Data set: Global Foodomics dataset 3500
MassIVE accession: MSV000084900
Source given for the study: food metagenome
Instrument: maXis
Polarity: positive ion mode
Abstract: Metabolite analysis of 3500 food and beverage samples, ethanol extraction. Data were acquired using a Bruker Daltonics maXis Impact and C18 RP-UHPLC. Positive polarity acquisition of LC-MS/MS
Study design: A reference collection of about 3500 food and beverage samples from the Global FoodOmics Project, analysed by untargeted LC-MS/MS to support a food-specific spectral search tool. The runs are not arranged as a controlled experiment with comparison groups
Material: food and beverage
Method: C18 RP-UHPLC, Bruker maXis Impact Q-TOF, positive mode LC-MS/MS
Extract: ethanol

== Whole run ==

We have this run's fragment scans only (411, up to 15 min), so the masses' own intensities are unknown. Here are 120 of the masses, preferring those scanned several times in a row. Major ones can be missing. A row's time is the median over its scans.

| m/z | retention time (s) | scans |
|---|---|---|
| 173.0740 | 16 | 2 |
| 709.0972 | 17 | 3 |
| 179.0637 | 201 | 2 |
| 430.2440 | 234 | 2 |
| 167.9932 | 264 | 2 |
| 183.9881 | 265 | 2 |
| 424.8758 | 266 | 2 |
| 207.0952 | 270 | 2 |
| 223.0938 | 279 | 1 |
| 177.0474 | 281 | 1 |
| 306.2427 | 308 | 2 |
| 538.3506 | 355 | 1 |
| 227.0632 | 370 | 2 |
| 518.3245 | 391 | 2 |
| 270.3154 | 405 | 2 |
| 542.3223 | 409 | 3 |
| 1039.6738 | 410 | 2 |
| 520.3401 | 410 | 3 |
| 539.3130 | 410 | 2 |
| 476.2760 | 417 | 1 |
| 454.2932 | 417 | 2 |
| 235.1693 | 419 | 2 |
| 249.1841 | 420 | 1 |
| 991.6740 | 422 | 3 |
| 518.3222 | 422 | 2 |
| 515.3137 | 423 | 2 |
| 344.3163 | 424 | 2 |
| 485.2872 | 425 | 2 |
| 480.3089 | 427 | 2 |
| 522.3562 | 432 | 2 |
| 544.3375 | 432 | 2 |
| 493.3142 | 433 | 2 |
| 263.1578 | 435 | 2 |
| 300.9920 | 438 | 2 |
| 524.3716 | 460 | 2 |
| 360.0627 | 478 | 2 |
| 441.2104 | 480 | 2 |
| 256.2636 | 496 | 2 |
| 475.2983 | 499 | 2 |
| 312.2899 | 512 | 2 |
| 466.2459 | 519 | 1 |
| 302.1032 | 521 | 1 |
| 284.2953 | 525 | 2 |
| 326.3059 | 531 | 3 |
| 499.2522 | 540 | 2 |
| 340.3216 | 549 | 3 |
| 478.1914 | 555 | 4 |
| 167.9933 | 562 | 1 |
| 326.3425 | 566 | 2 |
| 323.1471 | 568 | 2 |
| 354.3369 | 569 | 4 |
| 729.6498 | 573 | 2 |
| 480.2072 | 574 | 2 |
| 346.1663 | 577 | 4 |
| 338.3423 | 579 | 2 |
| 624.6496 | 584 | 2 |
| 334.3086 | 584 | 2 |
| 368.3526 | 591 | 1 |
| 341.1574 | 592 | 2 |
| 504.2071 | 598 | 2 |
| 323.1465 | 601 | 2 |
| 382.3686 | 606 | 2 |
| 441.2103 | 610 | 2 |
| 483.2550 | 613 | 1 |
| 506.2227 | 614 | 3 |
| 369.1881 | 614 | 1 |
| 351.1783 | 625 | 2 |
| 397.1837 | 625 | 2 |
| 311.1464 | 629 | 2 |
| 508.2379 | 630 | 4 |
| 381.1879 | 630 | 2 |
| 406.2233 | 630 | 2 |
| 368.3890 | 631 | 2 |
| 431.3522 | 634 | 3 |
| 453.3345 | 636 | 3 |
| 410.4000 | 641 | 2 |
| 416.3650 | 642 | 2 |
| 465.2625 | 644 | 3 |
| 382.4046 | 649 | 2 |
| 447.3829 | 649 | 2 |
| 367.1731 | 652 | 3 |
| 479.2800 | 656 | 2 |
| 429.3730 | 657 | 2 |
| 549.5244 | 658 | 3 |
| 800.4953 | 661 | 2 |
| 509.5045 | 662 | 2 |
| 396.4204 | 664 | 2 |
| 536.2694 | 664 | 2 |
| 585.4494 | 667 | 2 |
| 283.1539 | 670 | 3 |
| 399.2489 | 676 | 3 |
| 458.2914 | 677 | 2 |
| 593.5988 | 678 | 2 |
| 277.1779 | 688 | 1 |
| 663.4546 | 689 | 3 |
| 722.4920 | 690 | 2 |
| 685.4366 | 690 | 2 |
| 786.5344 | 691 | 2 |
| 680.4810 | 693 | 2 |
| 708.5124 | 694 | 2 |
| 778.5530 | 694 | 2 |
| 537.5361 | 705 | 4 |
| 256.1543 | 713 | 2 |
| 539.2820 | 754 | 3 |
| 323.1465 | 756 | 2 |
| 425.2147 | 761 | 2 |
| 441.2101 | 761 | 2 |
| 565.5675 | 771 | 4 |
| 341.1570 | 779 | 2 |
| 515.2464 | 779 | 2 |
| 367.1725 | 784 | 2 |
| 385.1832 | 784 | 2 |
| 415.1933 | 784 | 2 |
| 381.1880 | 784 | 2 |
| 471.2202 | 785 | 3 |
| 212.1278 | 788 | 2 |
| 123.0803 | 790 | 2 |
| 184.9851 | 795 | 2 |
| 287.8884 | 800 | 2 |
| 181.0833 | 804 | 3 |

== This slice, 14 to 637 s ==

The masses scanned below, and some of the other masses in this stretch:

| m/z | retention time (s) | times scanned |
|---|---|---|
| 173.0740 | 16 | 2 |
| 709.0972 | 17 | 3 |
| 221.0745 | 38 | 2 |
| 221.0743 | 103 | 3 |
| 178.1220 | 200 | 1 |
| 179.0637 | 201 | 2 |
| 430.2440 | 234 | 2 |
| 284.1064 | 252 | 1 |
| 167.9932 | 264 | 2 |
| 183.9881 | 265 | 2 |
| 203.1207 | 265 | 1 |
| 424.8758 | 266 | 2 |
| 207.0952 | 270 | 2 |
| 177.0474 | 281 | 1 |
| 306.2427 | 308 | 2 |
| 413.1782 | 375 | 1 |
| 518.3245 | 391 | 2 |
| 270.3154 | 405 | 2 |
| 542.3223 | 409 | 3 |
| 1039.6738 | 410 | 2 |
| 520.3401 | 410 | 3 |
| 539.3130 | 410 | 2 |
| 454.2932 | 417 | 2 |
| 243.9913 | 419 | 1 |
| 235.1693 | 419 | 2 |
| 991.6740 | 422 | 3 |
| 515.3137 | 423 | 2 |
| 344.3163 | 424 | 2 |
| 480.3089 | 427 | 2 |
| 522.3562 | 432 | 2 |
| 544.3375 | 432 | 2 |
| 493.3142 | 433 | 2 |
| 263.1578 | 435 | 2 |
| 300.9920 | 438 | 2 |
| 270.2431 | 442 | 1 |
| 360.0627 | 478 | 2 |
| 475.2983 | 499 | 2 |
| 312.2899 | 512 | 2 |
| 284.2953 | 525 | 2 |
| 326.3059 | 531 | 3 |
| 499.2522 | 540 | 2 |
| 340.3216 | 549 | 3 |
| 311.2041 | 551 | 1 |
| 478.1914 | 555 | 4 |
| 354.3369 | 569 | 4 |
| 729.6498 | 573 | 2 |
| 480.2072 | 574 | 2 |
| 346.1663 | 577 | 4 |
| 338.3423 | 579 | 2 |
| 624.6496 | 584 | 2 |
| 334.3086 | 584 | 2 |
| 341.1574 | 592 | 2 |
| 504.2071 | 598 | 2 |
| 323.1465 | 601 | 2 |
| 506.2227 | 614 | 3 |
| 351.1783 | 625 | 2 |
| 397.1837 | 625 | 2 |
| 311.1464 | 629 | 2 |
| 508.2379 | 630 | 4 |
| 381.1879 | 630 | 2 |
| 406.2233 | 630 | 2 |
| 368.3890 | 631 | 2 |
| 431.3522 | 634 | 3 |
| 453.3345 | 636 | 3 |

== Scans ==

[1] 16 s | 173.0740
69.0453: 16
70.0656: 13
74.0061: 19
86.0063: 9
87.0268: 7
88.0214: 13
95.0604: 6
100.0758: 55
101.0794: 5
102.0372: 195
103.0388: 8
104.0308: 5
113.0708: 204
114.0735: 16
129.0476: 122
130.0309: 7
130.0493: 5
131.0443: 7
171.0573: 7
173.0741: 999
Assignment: Likely formula C7H12N2OS ([M+H]+, ion C7H13N2OS+). (p = 0.82).
Fragment ions:
  173.0741 C7H13N2OS+ precursor
  129.0476 C5H9N2S+
  113.0708 C5H9N2O+
  102.0372 C4H8NS+
  100.0758 C5H10NO+
  88.0214 C3H6NS+
  86.0063 C3H4NS+
  74.0061 C2H4NS+
  70.0656 C4H8N+
  69.0453 C3H5N2+
Possible structures for C7H12N2OS [M+H]+ (probability):
  4-(4,5-dihydro-1,3-thiazol-2-yl)morpholine, C1CSC(N2CCOCC2)=N1, p=38%
  something else, p=62%

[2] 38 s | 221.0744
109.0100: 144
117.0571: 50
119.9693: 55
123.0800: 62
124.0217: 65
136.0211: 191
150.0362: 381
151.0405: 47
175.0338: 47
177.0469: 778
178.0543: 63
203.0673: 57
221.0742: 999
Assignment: Likely 2-(4-Morpholinyl)benzothiazole, c1ccc2sc(N3CCOCC3)nc2c1 or a close isomer (C11H12N2OS, [M+H]+). (p = 0.82). Likely class: Benzothiazoles.
Fragment ions:
  221.0742 C11H13N2OS+ precursor
  177.0469 C9H9N2S+
  150.0362 C8H8NS+
  136.0211 C7H6NS+
  124.0217 C6H6NS+
  109.0100 C6H5S+
Possible structures for C11H12N2OS [M+H]+ (probability):
  2-(4-Morpholinyl)benzothiazole, c1ccc2sc(N3CCOCC3)nc2c1, p=47%
  something else, p=53%

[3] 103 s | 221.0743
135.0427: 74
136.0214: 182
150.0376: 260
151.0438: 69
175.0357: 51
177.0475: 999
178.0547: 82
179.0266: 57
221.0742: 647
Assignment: Likely 2-(4-Morpholinyl)benzothiazole, c1ccc2sc(N3CCOCC3)nc2c1 or a close isomer (C11H12N2OS, [M+H]+). (p = 0.80). Likely class: Benzothiazoles.
Fragment ions:
  221.0742 C11H13N2OS+ precursor
  179.0266 C8H7N2OS+
  177.0475 C9H9N2S+
  150.0376 C8H8NS+
  136.0214 C7H6NS+
Possible structures for C11H12N2OS [M+H]+ (probability):
  2-(4-Morpholinyl)benzothiazole, c1ccc2sc(N3CCOCC3)nc2c1, p=46%
  something else, p=54%

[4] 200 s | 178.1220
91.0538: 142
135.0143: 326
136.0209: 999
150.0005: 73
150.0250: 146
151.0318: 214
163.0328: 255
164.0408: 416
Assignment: Tentative composition C11H16NO+. Some main peaks are unassigned, so the spectrum may be mixed.

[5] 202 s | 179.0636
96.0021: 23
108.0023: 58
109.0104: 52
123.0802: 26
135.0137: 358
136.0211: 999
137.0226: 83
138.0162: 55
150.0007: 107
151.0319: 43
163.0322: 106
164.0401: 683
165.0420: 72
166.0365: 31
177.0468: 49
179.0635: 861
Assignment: Tentatively N,N-dimethyl-1,3-benzothiazol-2-amine, CN(C)c1nc2ccccc2s1 (C9H10N2S, [M+H]+). (p = 0.67).
Fragment ions:
  179.0635 C9H11N2S+ precursor
  164.0401 C8H8N2S+•
  163.0322 C8H7N2S+
  151.0319 C7H7N2S+
  136.0211 C7H6NS+
  135.0137 C7H5NS+•
  109.0104 C6H5S+
Possible structures for C9H10N2S [M+H]+ (probability):
  N,N-dimethyl-1,3-benzothiazol-2-amine, CN(C)c1nc2ccccc2s1, p=67%
  something else, p=33%

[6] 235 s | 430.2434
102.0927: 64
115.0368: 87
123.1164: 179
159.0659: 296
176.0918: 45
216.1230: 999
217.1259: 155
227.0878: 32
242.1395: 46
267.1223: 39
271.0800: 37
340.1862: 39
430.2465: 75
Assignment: [M+H]+ of C21H35NO8, probably COC(=O)CCC(=O)OCCN1C(C)(C)CC(OC(=O)CCC(=O)OC)CC1(C)C. (p = 0.77). Likely class: Carboxylic acids and derivatives.
Fragment ions:
  430.2465 C21H36NO8+ precursor
  216.1230 C10H18NO4+
  176.0918 C7H14NO4+
  159.0659 C7H11O4+ from *CCOC(=O)CCC(=O)OC
  123.1164 C9H15+
Possible structures for C21H35NO8 [M+H]+ (probability):
  COC(=O)CCC(=O)OCCN1C(C)(C)CC(OC(=O)CCC(=O)OC)CC1(C)C, p=77%
  something else, p=23%

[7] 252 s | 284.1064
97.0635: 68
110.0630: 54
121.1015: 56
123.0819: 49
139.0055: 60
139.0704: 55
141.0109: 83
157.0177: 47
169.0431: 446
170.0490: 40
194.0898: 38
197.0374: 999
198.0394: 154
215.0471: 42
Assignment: Fragments with one fitting formula: 121.1015 C9H13+. Ranked ion formulas (unconfirmed): C12H18N3O3S+, score 0.40. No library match.

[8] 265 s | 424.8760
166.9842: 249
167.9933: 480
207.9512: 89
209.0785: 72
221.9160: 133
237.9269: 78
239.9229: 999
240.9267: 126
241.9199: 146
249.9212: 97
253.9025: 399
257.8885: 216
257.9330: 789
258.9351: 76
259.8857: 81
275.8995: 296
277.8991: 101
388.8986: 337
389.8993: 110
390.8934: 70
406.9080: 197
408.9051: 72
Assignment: Likely inorganic or metal-containing ion. (p = 0.80)

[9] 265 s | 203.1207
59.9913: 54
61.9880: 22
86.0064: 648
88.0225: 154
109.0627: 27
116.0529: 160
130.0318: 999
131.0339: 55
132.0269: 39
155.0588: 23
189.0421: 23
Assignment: [M+H]+ of C9H18N2OS, probably N,N-diethylmorpholine-4-carbothioamide, CCN(CC)C(=S)N1CCOCC1. (p = 0.77). Likely class: Oxazinanes.
Fragment ions:
  130.0318 C5H8NOS+ from *C(=S)N1CCOCC1
  116.0529 C5H10NS+ from *C(=S)N(CC)CC
  86.0064 C3H4NS+
Possible structures for C9H18N2OS [M+H]+ (probability):
  N,N-diethylmorpholine-4-carbothioamide, CCN(CC)C(=S)N1CCOCC1, p=77%
  something else, p=23%

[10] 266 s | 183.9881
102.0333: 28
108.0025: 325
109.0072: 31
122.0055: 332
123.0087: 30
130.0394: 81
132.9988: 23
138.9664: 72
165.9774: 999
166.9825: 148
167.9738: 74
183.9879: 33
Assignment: Tentatively 2-hydroxysulfanyl-1,3-benzothiazole, OSc1nc2ccccc2s1 (C7H5NOS2, [M+H]+). (p = 0.60).
Fragment ions:
  183.9879 C7H6NOS2+ precursor
  165.9774 C7H4NS2+
  122.0055 C6H4NS+
  108.0025 C6H4S+•
Possible structures for C7H5NOS2 [M+H]+ (probability):
  2-hydroxysulfanyl-1,3-benzothiazole, OSc1nc2ccccc2s1, p=60%
  something else, p=40%

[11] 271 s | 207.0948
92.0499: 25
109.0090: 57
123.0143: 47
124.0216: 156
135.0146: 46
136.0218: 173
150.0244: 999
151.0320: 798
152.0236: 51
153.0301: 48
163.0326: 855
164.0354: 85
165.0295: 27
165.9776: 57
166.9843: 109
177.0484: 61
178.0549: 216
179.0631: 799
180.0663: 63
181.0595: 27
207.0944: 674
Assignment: Tentatively N,N-diethyl-1,3-benzothiazol-2-amine, CCN(CC)c1nc2ccccc2s1 (C11H14N2S, [M+H]+). (p = 0.66). Likely class: Benzothiazoles.
Fragment ions:
  207.0944 C11H15N2S+ precursor
  179.0631 C9H11N2S+
  178.0549 C9H10N2S+•
  177.0484 C9H9N2S+
  163.0326 C8H7N2S+
  151.0320 C7H7N2S+
  150.0244 C7H6N2S+•
  136.0218 C7H6NS+
  124.0216 C6H6NS+
Possible structures for C11H14N2S [M+H]+ (probability):
  N,N-diethyl-1,3-benzothiazol-2-amine, CCN(CC)c1nc2ccccc2s1, p=66%
  something else, p=34%

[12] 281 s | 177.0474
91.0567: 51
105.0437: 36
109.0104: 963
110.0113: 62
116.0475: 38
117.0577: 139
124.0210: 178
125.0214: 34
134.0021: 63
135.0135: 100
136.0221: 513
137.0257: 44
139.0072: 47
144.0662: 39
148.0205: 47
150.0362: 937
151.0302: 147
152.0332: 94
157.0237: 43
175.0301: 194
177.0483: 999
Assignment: The ion is C9H9N2S+. (p = 0.93). Likely class: Benzothiazoles. May be an in-source fragment.
Fragment ions:
  177.0483 C9H9N2S+ precursor
  150.0362 C8H8NS+
  148.0205 C8H6NS+
  136.0221 C7H6NS+
  135.0135 C7H5NS+•
  124.0210 C6H6NS+
  117.0577 C8H7N+•
  109.0104 C6H5S+

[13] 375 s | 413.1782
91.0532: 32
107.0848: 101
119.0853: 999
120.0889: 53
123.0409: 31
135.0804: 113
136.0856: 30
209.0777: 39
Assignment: Fragments with one fitting formula: 135.0804 C9H11O+, 119.0853 C9H11+, 107.0848 C8H11+. No formula scored well. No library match.

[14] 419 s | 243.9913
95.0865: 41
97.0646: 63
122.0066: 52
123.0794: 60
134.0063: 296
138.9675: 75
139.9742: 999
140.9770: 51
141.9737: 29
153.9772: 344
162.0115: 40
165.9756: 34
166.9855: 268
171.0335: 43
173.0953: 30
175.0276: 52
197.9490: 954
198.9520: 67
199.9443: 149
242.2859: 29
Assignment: Likely formula C9H9NOS3 ([M+H]+, ion C9H10NOS3+). (p = 0.97). Likely class: Benzothiazoles.
Fragment ions:
  197.9490 C7H4NS3+
  166.9855 C7H5NS2+•
  153.9772 C6H4NS2+
  139.9742 C6H4S2+•
  134.0063 C7H4NS+
  122.0066 C6H4NS+
Possible structures for C9H9NOS3 [M+H]+ (probability):
  CCOSSc1nc2ccccc2s1 (in silico), p=14%
  CCS(=O)N=Cc1cc2cscc2s1, p=4%
  something else, p=82%

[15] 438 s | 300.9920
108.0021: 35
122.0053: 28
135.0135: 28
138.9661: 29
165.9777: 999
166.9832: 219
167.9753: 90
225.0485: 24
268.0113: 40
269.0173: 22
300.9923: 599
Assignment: Likely formula C14H8N2S3 ([M+H]+, ion C14H9N2S3+). (p = 0.96).
Fragment ions:
  300.9923 C14H9N2S3+ precursor
  165.9777 C7H4NS2+
Possible structures for C14H8N2S3 [M+H]+ (probability):
  2-(1,3-benzothiazol-2-ylsulfanyl)-1,3-benzothiazole, c1ccc2sc(Sc3nc4ccccc4s3)nc2c1, p=33%
  1-isothiocyanato-4-(4-isothiocyanatophenyl)sulfanylbenzene, S=C=Nc1ccc(Sc2ccc(N=C=S)cc2)cc1, p=6%
  something else, p=61%

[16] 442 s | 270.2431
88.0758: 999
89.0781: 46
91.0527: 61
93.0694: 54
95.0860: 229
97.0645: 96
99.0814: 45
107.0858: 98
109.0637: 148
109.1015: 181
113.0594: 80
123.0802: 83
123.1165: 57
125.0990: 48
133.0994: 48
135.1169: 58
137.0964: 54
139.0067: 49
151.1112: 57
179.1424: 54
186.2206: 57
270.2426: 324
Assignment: The ion is C16H32NO2+. (p = 0.99).
Fragment ions:
  270.2426 C16H32NO2+ precursor
  186.2206 C12H28N+
  137.0964 C9H13O+
  135.1169 C10H15+
  123.1165 C9H15+
  113.0594 C6H9O2+
  109.1015 C8H13+
  109.0637 C7H9O+
  107.0858 C8H11+
  97.0645 C6H9O+
  95.0860 C7H11+
  93.0694 C7H9+
  88.0758 C4H10NO+

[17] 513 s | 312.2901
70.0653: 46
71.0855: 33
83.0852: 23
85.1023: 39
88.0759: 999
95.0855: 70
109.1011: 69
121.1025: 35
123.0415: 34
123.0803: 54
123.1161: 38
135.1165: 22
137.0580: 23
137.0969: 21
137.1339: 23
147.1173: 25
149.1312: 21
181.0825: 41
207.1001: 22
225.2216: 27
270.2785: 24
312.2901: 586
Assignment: Best formula C19H37NO2 as [M+H]+; not identified further.
Fragment ions:
  312.2901 C19H38NO2+ precursor
  109.1011 C8H13+
  95.0855 C7H11+
  88.0759 C4H10NO+
  70.0653 C4H8N+

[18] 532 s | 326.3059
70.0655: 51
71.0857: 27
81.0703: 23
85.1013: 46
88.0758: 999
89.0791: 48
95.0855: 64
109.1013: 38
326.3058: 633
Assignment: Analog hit: Ala-C16:0 | CCCCCCCCCCCCCCCC(=O)NC(C)C(=O)O | [M+H]+ | delta -1.9793 | +CH2 -O. 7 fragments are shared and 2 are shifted. So [M+H]+ of C20H39NO2. The scaffold is a hypothesis.
Fragment ions:
  326.3058 C20H40NO2+ precursor
  109.1013 C8H13+
  95.0855 C7H11+
  88.0758 C4H10NO+
  85.1013 C6H13+
  81.0703 C6H9+

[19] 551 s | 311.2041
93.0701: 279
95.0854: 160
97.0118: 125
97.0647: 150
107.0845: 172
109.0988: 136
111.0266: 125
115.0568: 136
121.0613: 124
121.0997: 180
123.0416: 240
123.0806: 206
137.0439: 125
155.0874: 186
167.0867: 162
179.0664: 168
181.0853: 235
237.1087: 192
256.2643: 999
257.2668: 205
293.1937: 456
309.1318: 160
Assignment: Neutral losses: H2O to 293.1937. Fragments with one fitting formula: 97.0647 C6H9O+, 95.0854 C7H11+, 93.0701 C7H9+. No formula scored well. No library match.

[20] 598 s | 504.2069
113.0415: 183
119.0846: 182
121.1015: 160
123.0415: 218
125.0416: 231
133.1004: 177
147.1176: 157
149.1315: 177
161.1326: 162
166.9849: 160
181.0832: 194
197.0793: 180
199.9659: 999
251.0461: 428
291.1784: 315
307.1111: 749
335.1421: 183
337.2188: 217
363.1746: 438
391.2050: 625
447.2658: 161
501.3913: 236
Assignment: Fragments with one fitting formula: 161.1326 C12H17+, 133.1004 C10H13+, 121.1015 C9H13+. No formula scored well. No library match.

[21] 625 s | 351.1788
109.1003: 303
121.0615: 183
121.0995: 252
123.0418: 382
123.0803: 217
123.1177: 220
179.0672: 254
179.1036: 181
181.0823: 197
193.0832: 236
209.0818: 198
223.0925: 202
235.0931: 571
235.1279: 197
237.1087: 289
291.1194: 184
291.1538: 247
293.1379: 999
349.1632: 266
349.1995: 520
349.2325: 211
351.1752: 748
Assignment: No formula scored well. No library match.

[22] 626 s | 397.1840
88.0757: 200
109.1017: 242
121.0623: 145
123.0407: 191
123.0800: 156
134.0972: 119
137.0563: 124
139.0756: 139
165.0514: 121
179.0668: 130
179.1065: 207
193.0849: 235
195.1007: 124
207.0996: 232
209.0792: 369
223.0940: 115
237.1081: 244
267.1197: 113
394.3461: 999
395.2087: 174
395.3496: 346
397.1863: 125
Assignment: Fragments with one fitting formula: 139.0756 C8H11O2+, 109.1017 C8H13+, 88.0757 C4H10NO+. No formula scored well. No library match.

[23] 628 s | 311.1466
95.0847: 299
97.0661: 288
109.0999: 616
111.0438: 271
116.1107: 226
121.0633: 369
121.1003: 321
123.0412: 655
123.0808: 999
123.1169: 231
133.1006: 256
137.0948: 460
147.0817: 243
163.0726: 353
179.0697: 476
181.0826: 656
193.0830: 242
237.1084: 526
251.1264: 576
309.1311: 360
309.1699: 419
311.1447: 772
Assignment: Tentative composition C14H24NaO6+. (p = 0.54).
Fragment ions:
  311.1447 C14H24NaO6+ precursor
  193.0830 C9H14NaO3+
  181.0826 C8H14NaO3+
  163.0726 C8H12NaO2+
  133.1006 C10H13+
  123.1169 C9H15+
  121.1003 C9H13+
  111.0438 C6H7O2+
  95.0847 C7H11+

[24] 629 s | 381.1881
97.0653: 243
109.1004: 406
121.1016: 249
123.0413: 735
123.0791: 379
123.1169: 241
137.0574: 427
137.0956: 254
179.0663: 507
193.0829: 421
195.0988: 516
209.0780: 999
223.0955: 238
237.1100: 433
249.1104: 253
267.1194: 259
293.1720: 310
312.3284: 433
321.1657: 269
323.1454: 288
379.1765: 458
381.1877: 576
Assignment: Tentative composition C18H30NaO7+. The call may need more than this one scan. (p = 0.60).
Fragment ions:
  381.1877 C18H30NaO7+ precursor
  323.1454 C15H24NaO6+
  321.1657 C16H26NaO5+
  293.1720 C15H26NaO4+
  267.1194 C12H20NaO5+
  249.1104 C12H18NaO4+
  237.1100 C11H18NaO4+
  223.0955 C12H15O4+
  209.0780 C9H14NaO4+
  195.0988 C9H16NaO3+
  193.0829 C9H14NaO3+
  137.0956 C9H13O+
  137.0574 C6H10NaO2+
  123.1169 C9H15+
  121.1016 C9H13+
  109.1004 C8H13+
  97.0653 C6H9O+

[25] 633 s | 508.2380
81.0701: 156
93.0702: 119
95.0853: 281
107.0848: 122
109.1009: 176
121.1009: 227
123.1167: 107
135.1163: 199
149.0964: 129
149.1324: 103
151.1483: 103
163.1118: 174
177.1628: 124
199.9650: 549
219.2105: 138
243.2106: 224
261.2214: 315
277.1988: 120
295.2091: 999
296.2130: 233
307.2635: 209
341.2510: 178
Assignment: Fragments with one fitting formula: 163.1118 C11H15O+, 151.1483 C11H19+, 149.1324 C11H17+, 149.0964 C10H13O+, 135.1163 C10H15+, 123.1167 C9H15+, 121.1009 C9H13+, 109.1009 C8H13+, 107.0848 C8H11+, 95.0853 C7H11+, 93.0702 C7H9+, 81.0701 C6H9+. Ranked ion formulas (unconfirmed): C26H38NO7S+, score 0.24. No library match.

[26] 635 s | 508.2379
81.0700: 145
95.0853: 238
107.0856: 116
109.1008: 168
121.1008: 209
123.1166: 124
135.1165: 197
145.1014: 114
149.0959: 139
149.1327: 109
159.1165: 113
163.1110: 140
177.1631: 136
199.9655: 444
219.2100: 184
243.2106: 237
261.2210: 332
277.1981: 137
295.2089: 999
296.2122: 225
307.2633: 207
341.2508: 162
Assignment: Fragments with one fitting formula: 159.1165 C12H15+, 149.1327 C11H17+, 149.0959 C10H13O+, 145.1014 C11H13+, 135.1165 C10H15+, 123.1166 C9H15+, 121.1008 C9H13+, 109.1008 C8H13+, 107.0856 C8H11+, 95.0853 C7H11+, 81.0700 C6H9+. No formula scored well. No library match.

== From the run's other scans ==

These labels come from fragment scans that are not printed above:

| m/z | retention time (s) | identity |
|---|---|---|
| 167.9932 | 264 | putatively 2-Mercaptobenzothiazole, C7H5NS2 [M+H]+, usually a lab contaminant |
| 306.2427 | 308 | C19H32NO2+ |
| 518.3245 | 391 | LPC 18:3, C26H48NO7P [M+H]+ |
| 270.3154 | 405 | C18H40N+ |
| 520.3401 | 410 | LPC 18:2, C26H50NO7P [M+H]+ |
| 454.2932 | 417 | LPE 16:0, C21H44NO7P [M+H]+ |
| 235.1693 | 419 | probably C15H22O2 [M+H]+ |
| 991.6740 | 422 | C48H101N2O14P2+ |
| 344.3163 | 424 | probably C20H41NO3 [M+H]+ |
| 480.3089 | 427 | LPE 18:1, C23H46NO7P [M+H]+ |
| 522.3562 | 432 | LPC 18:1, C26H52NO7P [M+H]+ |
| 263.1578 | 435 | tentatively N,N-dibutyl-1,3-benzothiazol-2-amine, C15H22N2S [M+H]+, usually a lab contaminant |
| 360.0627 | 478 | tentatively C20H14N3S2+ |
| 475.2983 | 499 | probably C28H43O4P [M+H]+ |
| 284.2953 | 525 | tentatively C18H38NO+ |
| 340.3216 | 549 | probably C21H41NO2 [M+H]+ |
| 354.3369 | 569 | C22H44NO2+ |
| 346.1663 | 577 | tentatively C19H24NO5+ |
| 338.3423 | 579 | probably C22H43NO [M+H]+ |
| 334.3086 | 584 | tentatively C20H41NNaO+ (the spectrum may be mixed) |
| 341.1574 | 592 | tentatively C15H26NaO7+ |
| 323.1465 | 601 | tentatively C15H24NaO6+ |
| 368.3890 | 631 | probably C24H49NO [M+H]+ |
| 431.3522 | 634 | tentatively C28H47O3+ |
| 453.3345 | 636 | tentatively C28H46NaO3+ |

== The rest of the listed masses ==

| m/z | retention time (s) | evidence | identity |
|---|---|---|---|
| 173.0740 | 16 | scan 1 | probably C7H12N2OS [M+H]+ |
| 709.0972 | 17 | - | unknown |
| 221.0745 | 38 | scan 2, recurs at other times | likely 2-(4-Morpholinyl)benzothiazole or an isomer, C11H12N2OS [M+H]+, usually a lab contaminant (perhaps background, or a peak's tail) |
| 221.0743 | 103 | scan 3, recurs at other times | likely 2-(4-Morpholinyl)benzothiazole or an isomer, C11H12N2OS [M+H]+, usually a lab contaminant (perhaps background, or a peak's tail) |
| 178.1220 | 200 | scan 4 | tentatively C11H16NO+ (the spectrum may be mixed) |
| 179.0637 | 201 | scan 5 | tentatively N,N-dimethyl-1,3-benzothiazol-2-amine, C9H10N2S [M+H]+, usually a lab contaminant |
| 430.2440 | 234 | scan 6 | likely COC(=O)CCC(=O)OCCN1C(C)(C)CC(OC(=O)CCC(=O)OC)CC1(C)C, C21H35NO8 [M+H]+, usually a lab contaminant |
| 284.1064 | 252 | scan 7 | unknown |
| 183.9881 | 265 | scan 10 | tentatively 2-hydroxysulfanyl-1,3-benzothiazole, C7H5NOS2 [M+H]+, usually a lab contaminant |
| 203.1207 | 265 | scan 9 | likely N,N-diethylmorpholine-4-carbothioamide, C9H18N2OS [M+H]+, usually a lab contaminant |
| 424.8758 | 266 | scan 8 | probably an inorganic or metal-containing ion |
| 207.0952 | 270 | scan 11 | tentatively N,N-diethyl-1,3-benzothiazol-2-amine, C11H14N2S [M+H]+, usually a lab contaminant |
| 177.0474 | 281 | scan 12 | C9H9N2S+ |
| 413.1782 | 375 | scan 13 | unknown |
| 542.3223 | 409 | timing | probably [M+Na]+ of the molecule that gives 520.3401 (LPC 18:2) |
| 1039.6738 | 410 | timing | probably [2M+H]+ of the molecule that gives 520.3401 (LPC 18:2) |
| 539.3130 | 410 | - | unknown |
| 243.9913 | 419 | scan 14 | probably C9H9NOS3 [M+H]+ |
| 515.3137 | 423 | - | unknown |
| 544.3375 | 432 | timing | probably [M+Na]+ of the molecule that gives 522.3562 (LPC 18:1) |
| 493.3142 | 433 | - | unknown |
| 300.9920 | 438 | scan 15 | probably C14H8N2S3 [M+H]+ |
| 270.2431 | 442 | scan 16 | C16H32NO2+ |
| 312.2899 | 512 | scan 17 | probably C19H37NO2 [M+H]+ |
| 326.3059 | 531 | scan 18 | probably C20H39NO2 [M+H]+ |
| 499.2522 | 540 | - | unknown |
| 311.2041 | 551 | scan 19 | unknown |
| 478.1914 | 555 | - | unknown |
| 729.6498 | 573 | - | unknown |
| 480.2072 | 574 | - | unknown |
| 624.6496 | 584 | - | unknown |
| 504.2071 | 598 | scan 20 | unknown |
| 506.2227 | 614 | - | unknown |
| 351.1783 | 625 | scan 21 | unknown |
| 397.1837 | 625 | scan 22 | unknown |
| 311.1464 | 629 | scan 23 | tentatively C14H24NaO6+ |
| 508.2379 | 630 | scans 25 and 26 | unknown |
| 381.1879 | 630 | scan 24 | tentatively C18H30NaO7+ |
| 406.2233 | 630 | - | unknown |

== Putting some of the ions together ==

- At 410 s, 3 masses probably come from one molecule, LPC 18:2 (C26H50NO7P): 520.3401 [M+H]+, 542.3223 [M+Na]+ and 1039.6738 [2M+H]+.
- At 432 s, 2 masses probably come from one molecule, LPC 18:1 (C26H52NO7P): 522.3562 [M+H]+ and 544.3375 [M+Na]+.